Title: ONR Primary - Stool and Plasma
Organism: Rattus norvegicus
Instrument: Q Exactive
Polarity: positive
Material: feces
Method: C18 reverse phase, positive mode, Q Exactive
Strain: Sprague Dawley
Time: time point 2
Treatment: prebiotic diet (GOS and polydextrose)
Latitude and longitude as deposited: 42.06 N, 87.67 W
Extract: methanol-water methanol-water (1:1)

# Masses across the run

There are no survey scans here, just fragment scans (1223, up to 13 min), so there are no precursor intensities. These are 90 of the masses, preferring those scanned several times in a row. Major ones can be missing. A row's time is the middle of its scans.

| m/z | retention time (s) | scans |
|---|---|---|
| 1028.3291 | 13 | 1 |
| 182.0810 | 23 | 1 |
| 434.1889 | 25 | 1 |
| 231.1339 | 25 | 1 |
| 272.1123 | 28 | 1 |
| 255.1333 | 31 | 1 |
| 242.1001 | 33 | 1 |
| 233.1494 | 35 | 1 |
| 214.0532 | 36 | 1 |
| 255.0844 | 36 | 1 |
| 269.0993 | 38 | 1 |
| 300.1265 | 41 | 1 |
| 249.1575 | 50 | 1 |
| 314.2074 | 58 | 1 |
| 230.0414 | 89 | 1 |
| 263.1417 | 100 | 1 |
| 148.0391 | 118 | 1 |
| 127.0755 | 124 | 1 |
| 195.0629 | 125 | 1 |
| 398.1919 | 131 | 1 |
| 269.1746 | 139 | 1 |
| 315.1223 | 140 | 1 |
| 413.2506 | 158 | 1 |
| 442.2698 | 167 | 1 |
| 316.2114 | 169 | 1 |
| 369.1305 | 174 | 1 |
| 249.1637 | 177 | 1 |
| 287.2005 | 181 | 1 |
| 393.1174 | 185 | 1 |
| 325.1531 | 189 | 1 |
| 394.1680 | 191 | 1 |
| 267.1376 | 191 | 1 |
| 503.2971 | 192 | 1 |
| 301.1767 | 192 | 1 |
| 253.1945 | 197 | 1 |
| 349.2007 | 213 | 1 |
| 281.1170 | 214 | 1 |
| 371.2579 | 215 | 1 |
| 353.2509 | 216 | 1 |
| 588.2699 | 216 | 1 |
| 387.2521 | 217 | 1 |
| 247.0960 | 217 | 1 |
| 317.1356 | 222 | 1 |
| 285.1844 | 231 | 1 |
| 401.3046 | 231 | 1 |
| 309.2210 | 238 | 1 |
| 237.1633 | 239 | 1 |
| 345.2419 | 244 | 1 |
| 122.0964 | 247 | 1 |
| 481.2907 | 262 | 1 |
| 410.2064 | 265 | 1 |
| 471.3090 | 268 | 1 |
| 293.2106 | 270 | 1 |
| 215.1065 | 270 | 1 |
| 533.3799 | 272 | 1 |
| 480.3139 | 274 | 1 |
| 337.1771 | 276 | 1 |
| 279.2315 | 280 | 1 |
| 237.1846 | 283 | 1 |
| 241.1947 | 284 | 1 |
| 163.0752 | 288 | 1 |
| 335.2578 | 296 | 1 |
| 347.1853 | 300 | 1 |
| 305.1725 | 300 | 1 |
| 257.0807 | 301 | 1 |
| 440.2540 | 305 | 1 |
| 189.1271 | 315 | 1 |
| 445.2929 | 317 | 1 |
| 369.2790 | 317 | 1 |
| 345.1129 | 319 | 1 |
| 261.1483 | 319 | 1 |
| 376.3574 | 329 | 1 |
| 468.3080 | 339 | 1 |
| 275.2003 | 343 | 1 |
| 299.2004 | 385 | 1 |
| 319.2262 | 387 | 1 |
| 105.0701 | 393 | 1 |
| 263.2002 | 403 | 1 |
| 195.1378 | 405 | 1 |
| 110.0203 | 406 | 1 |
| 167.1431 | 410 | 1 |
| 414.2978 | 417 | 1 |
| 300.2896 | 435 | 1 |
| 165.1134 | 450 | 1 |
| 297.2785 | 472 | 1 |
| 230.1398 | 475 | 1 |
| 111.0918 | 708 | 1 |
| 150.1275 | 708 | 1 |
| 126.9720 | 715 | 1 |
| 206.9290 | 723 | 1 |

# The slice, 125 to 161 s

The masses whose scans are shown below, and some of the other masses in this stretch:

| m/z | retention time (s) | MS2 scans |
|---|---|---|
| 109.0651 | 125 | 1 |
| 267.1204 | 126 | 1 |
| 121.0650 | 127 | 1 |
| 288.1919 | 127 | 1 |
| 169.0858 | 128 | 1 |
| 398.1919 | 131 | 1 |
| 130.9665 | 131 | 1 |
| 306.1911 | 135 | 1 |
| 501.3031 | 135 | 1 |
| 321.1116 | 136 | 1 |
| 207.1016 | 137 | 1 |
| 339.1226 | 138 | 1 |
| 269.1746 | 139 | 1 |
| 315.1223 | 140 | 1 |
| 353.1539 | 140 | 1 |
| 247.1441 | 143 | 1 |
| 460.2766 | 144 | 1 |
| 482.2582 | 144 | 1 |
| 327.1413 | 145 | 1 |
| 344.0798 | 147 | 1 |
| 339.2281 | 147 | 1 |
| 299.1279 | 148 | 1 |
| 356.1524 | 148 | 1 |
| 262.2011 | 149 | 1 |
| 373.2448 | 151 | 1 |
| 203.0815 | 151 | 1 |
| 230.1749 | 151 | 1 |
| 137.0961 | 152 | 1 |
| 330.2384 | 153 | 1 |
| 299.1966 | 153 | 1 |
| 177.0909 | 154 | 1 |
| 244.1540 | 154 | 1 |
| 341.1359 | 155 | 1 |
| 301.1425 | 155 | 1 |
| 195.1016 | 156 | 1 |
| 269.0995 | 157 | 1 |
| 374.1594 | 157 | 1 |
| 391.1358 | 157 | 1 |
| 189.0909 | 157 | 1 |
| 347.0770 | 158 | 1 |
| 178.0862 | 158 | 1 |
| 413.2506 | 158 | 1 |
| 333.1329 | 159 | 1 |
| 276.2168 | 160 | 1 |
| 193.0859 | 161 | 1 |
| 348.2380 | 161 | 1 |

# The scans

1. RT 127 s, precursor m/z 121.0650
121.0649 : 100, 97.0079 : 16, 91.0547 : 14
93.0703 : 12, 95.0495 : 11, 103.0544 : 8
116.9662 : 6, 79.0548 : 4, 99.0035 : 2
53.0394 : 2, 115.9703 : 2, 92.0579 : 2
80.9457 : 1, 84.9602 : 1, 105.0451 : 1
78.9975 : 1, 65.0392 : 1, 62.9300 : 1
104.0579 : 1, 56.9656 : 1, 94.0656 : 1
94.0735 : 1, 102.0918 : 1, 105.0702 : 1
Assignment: Composition C8H9O+; not identified further. This scan alone may not settle the call. Estimated probability 0.98.
Peak formulas, by exact mass: 121.0649 = C8H9O+ (precursor) | 103.0544 = C8H7+ (H2O lost) | 95.0495 = C6H7O+ (C2H2 lost) | 93.0703 = C7H9+ (CO lost) | 91.0547 = C7H7+ (CH2O lost) | 79.0548 = C6H7+ (C2H2O lost) | 65.0392 = C5H5+ (C3H4O lost) | 53.0394 = C4H5+ (C4H4O lost)

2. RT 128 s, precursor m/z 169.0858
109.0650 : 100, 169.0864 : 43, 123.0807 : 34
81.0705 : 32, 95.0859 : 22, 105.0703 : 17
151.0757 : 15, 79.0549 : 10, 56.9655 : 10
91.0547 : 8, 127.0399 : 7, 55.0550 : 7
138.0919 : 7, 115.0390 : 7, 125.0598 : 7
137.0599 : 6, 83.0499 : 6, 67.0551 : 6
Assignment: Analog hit: Vanylglycol | COc1cc(C(O)CO)ccc1O | [M+H-H2O]+ | delta +2.0157 | +H2. Ion formula C9H13O3+. The formula is firmer than the structure.
Peak formulas, by exact mass: 169.0864 = C9H13O3+ (precursor) | 151.0757 = C9H11O2+ (H2O lost) | 137.0599 = C8H9O2+ (CH4O lost) | 125.0598 = C7H9O2+ (C2H4O lost) | 123.0807 = C8H11O+ (CH2O2 lost) | 109.0650 = C7H9O+ (C2H4O2 lost) | 91.0547 = C7H7+ (C2H6O3 lost) | 83.0499 = C5H7O+ (C4H6O2 lost) | 81.0705 = C6H9+ (C3H4O3 lost) | 79.0549 = C6H7+ (C3H6O3 lost) | 67.0551 = C5H7+ | 55.0550 = C4H7+

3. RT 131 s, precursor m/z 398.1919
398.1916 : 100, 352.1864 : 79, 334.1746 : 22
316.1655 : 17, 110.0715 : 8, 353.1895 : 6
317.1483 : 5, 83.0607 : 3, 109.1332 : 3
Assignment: Best ion formula, uncertain: C18H28N3O7+. Estimated probability 0.64.
Peak formulas, by exact mass: 398.1916 = C18H28N3O7+ (precursor) | 352.1864 = C17H26N3O5+ (CH2O2 lost) | 316.1655 = C17H22N3O3+ | 110.0715 = C5H8N3+

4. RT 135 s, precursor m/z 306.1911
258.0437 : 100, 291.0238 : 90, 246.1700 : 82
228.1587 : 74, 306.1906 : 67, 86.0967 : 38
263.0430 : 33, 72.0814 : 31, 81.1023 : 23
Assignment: Best ion formula, uncertain: C14H28NO6+.

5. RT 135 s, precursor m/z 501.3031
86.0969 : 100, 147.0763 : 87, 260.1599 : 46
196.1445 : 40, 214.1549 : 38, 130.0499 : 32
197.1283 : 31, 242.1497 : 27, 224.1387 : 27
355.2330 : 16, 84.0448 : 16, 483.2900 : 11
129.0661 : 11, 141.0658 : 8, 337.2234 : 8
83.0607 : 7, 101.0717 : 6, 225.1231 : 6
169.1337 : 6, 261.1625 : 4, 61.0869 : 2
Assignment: Likely formula C22H40N6O7 ([M+H]+, ion C22H41N6O7+). Estimated probability 0.98.
Possible structures for C22H40N6O7 [M+H]+ (probability): CC(C)CC(NC(=O)C(N)CCC(N)=O)C(=O)NC(CC(C)C)C(=O)NC(CCC(N)=O)C(=O)O (in silico) (11%) | CCC(C)C(NC(=O)C(N)CCC(N)=O)C(=O)NC(CC(C)C)C(=O)NC(CCC(N)=O)C(=O)O (in silico) (4%) | other (85%)
Peak formulas, by exact mass: 355.2330 = C17H31N4O4+ | 260.1599 = C11H22N3O4+ | 242.1497 = C11H20N3O3+ | 225.1231 = C11H17N2O3+ | 224.1387 = C11H18N3O2+ | 214.1549 = C10H20N3O2+ | 197.1283 = C10H17N2O2+ | 196.1445 = C10H18N3O+ | 169.1337 = C9H17N2O+ | 147.0763 = C5H11N2O3+ | 141.0658 = C6H9N2O2+ | 130.0499 = C5H8NO3+ | 129.0661 = C5H9N2O2+ | 101.0717 = C4H9N2O+ | 86.0969 = C5H12N+ | 84.0448 = C4H6NO+ | 83.0607 = C4H7N2+

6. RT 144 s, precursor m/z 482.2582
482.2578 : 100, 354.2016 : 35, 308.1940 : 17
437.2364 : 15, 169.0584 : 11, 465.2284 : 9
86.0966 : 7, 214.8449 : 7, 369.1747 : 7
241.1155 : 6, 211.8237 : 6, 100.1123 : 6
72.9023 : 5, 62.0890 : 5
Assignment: Likely formula C20H37N5O7 ([M+Na]+, ion C20H37N5NaO7+). This scan alone may not settle the call. Estimated probability 0.92.
Peak formulas, by exact mass: 482.2578 = C20H37N5NaO7+ (precursor) | 437.2364 = C19H34N4NaO6+ (CH3NO lost) | 369.1747 = C14H26N4NaO6+ | 241.1155 = C9H18N2NaO4+ | 169.0584 = C5H10N2NaO3+ | 100.1123 = C6H14N+ | 86.0966 = C5H12N+

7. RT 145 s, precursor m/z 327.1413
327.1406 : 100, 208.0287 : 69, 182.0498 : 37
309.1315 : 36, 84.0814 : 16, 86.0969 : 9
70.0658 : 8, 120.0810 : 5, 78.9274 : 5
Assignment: Neutral losses: H2O to 309.1315. By mass alone: 120.0810 C8H10N+, 86.0969 C5H12N+, 84.0814 C5H10N+, 70.0658 C4H8N+. Possible markers: 84.0814 (lysine or pipecolate immonium). No confident formula. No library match.

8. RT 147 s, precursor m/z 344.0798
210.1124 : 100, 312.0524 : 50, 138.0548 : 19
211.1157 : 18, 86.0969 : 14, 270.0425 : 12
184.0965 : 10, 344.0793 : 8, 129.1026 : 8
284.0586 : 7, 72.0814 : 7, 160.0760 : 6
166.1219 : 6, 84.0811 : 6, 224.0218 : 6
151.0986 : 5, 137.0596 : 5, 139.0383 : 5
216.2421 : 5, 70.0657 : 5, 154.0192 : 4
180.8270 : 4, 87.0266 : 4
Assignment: By mass alone: 138.0548 C7H8NO2+, 129.1026 C6H13N2O+, 86.0969 C5H12N+, 84.0811 C5H10N+, 72.0814 C4H10N+. No confident formula. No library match.

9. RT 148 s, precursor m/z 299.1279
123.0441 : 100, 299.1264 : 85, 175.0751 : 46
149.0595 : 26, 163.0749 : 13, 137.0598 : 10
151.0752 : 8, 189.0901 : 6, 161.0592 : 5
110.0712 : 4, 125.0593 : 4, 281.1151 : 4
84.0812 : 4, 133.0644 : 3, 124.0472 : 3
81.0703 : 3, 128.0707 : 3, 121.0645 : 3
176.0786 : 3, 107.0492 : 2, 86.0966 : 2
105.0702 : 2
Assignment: Composition C18H19O4+; not identified further. Estimated probability 1.00.
Peak formulas, by exact mass: 299.1264 = C18H19O4+ (precursor) | 175.0751 = C11H11O2+ | 163.0749 = C10H11O2+ | 161.0592 = C10H9O2+ | 151.0752 = C9H11O2+ | 149.0595 = C9H9O2+ | 137.0598 = C8H9O2+ | 123.0441 = C7H7O2+

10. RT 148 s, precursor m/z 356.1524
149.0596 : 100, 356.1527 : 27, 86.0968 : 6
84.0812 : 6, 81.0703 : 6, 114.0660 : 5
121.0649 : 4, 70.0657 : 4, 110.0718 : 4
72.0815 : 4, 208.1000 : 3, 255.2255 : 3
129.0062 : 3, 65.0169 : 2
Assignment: By mass alone: 114.0660 C4H8N3O+, 86.0968 C5H12N+, 84.0812 C5H10N+, 81.0703 C6H9+. No confident formula. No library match.

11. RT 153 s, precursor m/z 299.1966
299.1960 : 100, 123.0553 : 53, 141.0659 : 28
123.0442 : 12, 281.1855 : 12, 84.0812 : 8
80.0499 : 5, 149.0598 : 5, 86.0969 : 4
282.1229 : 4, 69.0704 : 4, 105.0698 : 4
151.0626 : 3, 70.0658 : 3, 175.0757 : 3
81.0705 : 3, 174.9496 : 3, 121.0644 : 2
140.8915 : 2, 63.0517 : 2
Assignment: Best ion formula, uncertain: C15H27N2O4+. Estimated probability 0.50.
Peak formulas, by exact mass: 299.1960 = C15H27N2O4+ (precursor) | 281.1855 = C15H25N2O3+ (H2O lost) | 149.0598 = C9H9O2+ | 141.0659 = C6H9N2O2+ | 123.0553 = C6H7N2O+ | 123.0442 = C7H7O2+ | 121.0644 = C8H9O+ | 105.0698 = C8H9+ | 86.0969 = C5H12N+ | 84.0812 = C5H10N+ | 81.0705 = C6H9+ | 80.0499 = C5H6N+ | 70.0658 = C4H8N+ | 69.0704 = C5H9+

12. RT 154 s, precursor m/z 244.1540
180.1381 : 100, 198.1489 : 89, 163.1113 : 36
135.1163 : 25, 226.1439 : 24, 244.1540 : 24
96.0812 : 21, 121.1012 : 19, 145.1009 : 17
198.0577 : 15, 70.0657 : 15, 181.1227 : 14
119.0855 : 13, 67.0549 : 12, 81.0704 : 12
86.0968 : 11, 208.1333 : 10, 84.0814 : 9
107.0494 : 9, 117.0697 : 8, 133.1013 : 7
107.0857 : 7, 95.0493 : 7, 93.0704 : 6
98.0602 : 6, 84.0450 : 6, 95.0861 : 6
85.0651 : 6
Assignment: Composition C12H22NO4+; not identified further. Estimated probability 1.00. Likely class: Carboxylic acids and derivatives.
Peak formulas, by exact mass: 244.1540 = C12H22NO4+ (precursor) | 226.1439 = C12H20NO3+ (H2O lost) | 208.1333 = C12H18NO2+ (2 H2O lost) | 198.1489 = C11H20NO2+ (CH2O2 lost) | 181.1227 = C11H17O2+ (CH5NO2 lost) | 180.1381 = C11H18NO+ (CH2O2 + H2O lost) | 163.1113 = C11H15O+ | 145.1009 = C11H13+ | 135.1163 = C10H15+ | 133.1013 = C10H13+ | 121.1012 = C9H13+ | 119.0855 = C9H11+ | 117.0697 = C9H9+ | 107.0857 = C8H11+ | 107.0494 = C7H7O+ | 98.0602 = C5H8NO+ | 96.0812 = C6H10N+ | 95.0861 = C7H11+ | 95.0493 = C6H7O+ | 93.0704 = C7H9+ | 86.0968 = C5H12N+ | 85.0651 = C5H9O+ | 84.0814 = C5H10N+ | 84.0450 = C4H6NO+ | 81.0704 = C6H9+ | 70.0657 = C4H8N+ | 67.0549 = C5H7+

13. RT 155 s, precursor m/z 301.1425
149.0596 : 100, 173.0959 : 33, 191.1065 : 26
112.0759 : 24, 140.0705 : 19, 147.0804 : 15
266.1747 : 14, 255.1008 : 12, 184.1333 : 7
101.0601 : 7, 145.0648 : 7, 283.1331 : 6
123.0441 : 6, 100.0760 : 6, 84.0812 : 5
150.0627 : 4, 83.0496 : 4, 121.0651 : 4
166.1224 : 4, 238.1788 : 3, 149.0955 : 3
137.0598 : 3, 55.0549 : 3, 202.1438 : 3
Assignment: Composition C18H21O4+; not identified further. Estimated probability 0.99.
Peak formulas, by exact mass: 283.1331 = C18H19O3+ (H2O lost) | 191.1065 = C12H15O2+ | 173.0959 = C12H13O+ | 149.0596 = C9H9O2+ | 147.0804 = C10H11O+ | 145.0648 = C10H9O+ | 123.0441 = C7H7O2+ | 101.0601 = C5H9O2+ | 83.0496 = C5H7O+

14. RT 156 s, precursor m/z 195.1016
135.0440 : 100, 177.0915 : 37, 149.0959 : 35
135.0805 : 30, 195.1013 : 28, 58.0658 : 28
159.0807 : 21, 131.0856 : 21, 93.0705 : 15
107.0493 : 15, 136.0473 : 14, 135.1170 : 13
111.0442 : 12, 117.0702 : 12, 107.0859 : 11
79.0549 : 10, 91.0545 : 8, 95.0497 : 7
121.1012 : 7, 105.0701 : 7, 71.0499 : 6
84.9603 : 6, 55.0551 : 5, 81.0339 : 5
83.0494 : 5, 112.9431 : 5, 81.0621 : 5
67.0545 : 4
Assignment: Composition C11H15O3+; not identified further. Estimated probability 1.00.
Peak formulas, by exact mass: 195.1013 = C11H15O3+ (precursor) | 177.0915 = C11H13O2+ (H2O lost) | 159.0807 = C11H11O+ (2 H2O lost) | 149.0959 = C10H13O+ (CH2O2 lost) | 135.0805 = C9H11O+ (C2H4O2 lost) | 135.0440 = C8H7O2+ (C3H8O lost) | 131.0856 = C10H11+ (CH2O2 + H2O lost) | 121.1012 = C9H13+ (C2H2O3 lost) | 117.0702 = C9H9+ (C2H6O3 lost) | 111.0442 = C6H7O2+ (C5H8O lost) | 107.0859 = C8H11+ (C3H4O3 lost) | 107.0493 = C7H7O+ (C4H8O2 lost) | 105.0701 = C8H9+ (C3H6O3 lost) | 95.0497 = C6H7O+ | 93.0705 = C7H9+ | 91.0545 = C7H7+ | 83.0494 = C5H7O+ | 81.0339 = C5H5O+ | 79.0549 = C6H7+ | 71.0499 = C4H7O+ | 67.0545 = C5H7+ | 55.0551 = C4H7+

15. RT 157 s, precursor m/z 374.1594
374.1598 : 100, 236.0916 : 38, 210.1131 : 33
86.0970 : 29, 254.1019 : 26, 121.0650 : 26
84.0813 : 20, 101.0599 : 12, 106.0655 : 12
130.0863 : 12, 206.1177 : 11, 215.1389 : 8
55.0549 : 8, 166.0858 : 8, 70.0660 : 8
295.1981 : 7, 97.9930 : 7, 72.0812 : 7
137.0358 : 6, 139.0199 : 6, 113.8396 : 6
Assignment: Best ion formula, uncertain: C20H24NO6+. Estimated probability 0.53.
Peak formulas, by exact mass: 374.1598 = C20H24NO6+ (precursor) | 254.1019 = C12H16NO5+ | 236.0916 = C12H14NO4+ | 210.1131 = C11H16NO3+ | 206.1177 = C12H16NO2+ | 166.0858 = C9H12NO2+ | 130.0863 = C6H12NO2+ | 121.0650 = C8H9O+ | 106.0655 = C7H8N+ | 101.0599 = C5H9O2+ | 86.0970 = C5H12N+ | 84.0813 = C5H10N+ | 72.0812 = C4H10N+ | 70.0660 = C4H8N+ | 55.0549 = C4H7+

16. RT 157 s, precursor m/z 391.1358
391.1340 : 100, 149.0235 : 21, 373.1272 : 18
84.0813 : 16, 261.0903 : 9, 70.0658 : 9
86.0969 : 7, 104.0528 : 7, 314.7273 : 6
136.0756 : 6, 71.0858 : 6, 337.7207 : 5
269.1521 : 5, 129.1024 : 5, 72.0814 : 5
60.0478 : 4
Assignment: By mass alone: 136.0756 C8H10NO+, 129.1024 C6H13N2O+, 86.0969 C5H12N+, 84.0813 C5H10N+, 72.0814 C4H10N+, 71.0858 C5H11+, 70.0658 C4H8N+. Possible markers: 136.0756 (tyrosine immonium), 86.0969 (leucine or isoleucine immonium), 84.0813 (lysine or pipecolate immonium). Formula candidates: C16H19N6O6+, score 0.43. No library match.

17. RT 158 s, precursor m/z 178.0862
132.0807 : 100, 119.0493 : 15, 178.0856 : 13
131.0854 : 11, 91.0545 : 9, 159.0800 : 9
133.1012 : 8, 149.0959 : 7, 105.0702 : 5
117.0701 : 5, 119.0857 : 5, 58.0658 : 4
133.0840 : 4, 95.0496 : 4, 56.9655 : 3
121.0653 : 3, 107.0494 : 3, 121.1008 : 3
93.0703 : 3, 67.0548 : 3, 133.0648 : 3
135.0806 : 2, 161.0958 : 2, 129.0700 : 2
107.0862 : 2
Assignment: Likely formula C10H11NO2 ([M+H]+, ion C10H12NO2+). Estimated probability 0.90.
Possible structures for C10H11NO2 [M+H]+ (probability): 1,2,3,4-Tetrahydroisoquinoline-3-carboxylic acid, O=C(O)C1Cc2ccccc2CN1 (11%) | O=C(O)C1NCCc2ccccc21 (3%) | other (86%)
Peak formulas, by exact mass: 178.0856 = C10H12NO2+ (precursor) | 132.0807 = C9H10N+ (CH2O2 lost) | 119.0857 = C9H11+ (CHNO2 lost) | 119.0493 = C8H7O+ (C2H5NO lost) | 117.0701 = C9H9+ (CH3NO2 lost) | 105.0702 = C8H9+ (C2H3NO2 lost) | 91.0545 = C7H7+ (C3H5NO2 lost) | 58.0658 = C3H8N+

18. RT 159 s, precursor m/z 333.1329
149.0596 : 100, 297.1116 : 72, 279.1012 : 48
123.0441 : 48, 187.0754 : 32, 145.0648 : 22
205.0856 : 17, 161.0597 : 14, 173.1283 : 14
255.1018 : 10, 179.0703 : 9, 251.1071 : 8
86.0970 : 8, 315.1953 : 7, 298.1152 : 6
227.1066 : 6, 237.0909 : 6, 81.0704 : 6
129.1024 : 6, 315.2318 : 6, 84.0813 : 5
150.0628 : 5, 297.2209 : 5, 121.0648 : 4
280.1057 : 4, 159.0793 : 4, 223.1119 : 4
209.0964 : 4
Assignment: Composition C18H21O6+; not identified further. Estimated probability 1.00.
Peak formulas, by exact mass: 297.1116 = C18H17O4+ (2 H2O lost) | 279.1012 = C18H15O3+ (3 H2O lost) | 255.1018 = C16H15O3+ (C2H6O3 lost) | 251.1071 = C17H15O2+ | 237.0909 = C16H13O2+ | 227.1066 = C15H15O2+ | 223.1119 = C16H15O+ | 205.0856 = C12H13O3+ | 187.0754 = C12H11O2+ | 179.0703 = C10H11O3+ | 161.0597 = C10H9O2+ | 149.0596 = C9H9O2+ | 145.0648 = C10H9O+ | 123.0441 = C7H7O2+ | 121.0648 = C8H9O+ | 81.0704 = C6H9+

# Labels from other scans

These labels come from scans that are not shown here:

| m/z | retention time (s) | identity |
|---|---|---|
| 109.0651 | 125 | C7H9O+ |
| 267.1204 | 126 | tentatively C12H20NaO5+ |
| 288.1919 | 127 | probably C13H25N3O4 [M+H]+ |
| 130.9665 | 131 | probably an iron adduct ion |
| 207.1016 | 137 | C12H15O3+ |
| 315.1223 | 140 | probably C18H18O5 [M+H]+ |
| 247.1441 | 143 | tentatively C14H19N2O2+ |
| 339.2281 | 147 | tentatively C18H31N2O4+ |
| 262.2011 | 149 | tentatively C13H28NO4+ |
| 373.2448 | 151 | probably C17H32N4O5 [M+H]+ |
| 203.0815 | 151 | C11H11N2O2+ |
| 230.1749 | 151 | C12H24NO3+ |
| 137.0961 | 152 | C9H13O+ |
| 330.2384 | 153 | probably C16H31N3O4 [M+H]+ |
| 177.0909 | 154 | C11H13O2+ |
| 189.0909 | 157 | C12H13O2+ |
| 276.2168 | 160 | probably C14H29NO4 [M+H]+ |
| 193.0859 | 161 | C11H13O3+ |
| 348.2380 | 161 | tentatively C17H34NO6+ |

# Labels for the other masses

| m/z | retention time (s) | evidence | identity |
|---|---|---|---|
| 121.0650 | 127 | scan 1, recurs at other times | probably C8H9O+ (perhaps background, or a peak's tail) |
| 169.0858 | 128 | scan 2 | C9H13O3+ |
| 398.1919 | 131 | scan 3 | tentatively C18H28N3O7+ |
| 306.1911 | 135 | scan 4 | tentatively C14H28NO6+ |
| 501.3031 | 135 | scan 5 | probably C22H40N6O7 [M+H]+ |
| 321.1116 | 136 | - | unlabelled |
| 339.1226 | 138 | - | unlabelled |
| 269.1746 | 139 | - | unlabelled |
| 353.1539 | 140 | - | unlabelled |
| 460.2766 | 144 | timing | probably [M+H]+ of the molecule that gives 482.2582 (C20H37N5O7) |
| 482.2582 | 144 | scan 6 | probably C20H37N5O7 [M+Na]+ |
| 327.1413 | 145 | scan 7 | unlabelled |
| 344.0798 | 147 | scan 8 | unlabelled |
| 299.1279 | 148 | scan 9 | C18H19O4+ |
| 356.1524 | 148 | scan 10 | unlabelled |
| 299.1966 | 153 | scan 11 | tentatively C15H27N2O4+ |
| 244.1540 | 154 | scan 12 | C12H22NO4+ |
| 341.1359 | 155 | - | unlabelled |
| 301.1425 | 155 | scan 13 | C18H21O4+ |
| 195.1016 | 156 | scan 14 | C11H15O3+ |
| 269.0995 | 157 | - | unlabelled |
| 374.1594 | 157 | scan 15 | tentatively C20H24NO6+ |
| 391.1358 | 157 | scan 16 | unlabelled |
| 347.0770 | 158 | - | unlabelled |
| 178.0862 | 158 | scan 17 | probably C10H11NO2 [M+H]+ |
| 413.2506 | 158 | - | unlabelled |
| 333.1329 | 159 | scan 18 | C18H21O6+ |

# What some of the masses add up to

- At 144 s, 2 masses probably come from one molecule, C20H37N5O7: 482.2582 [M+Na]+ and 460.2766 [M+H]+.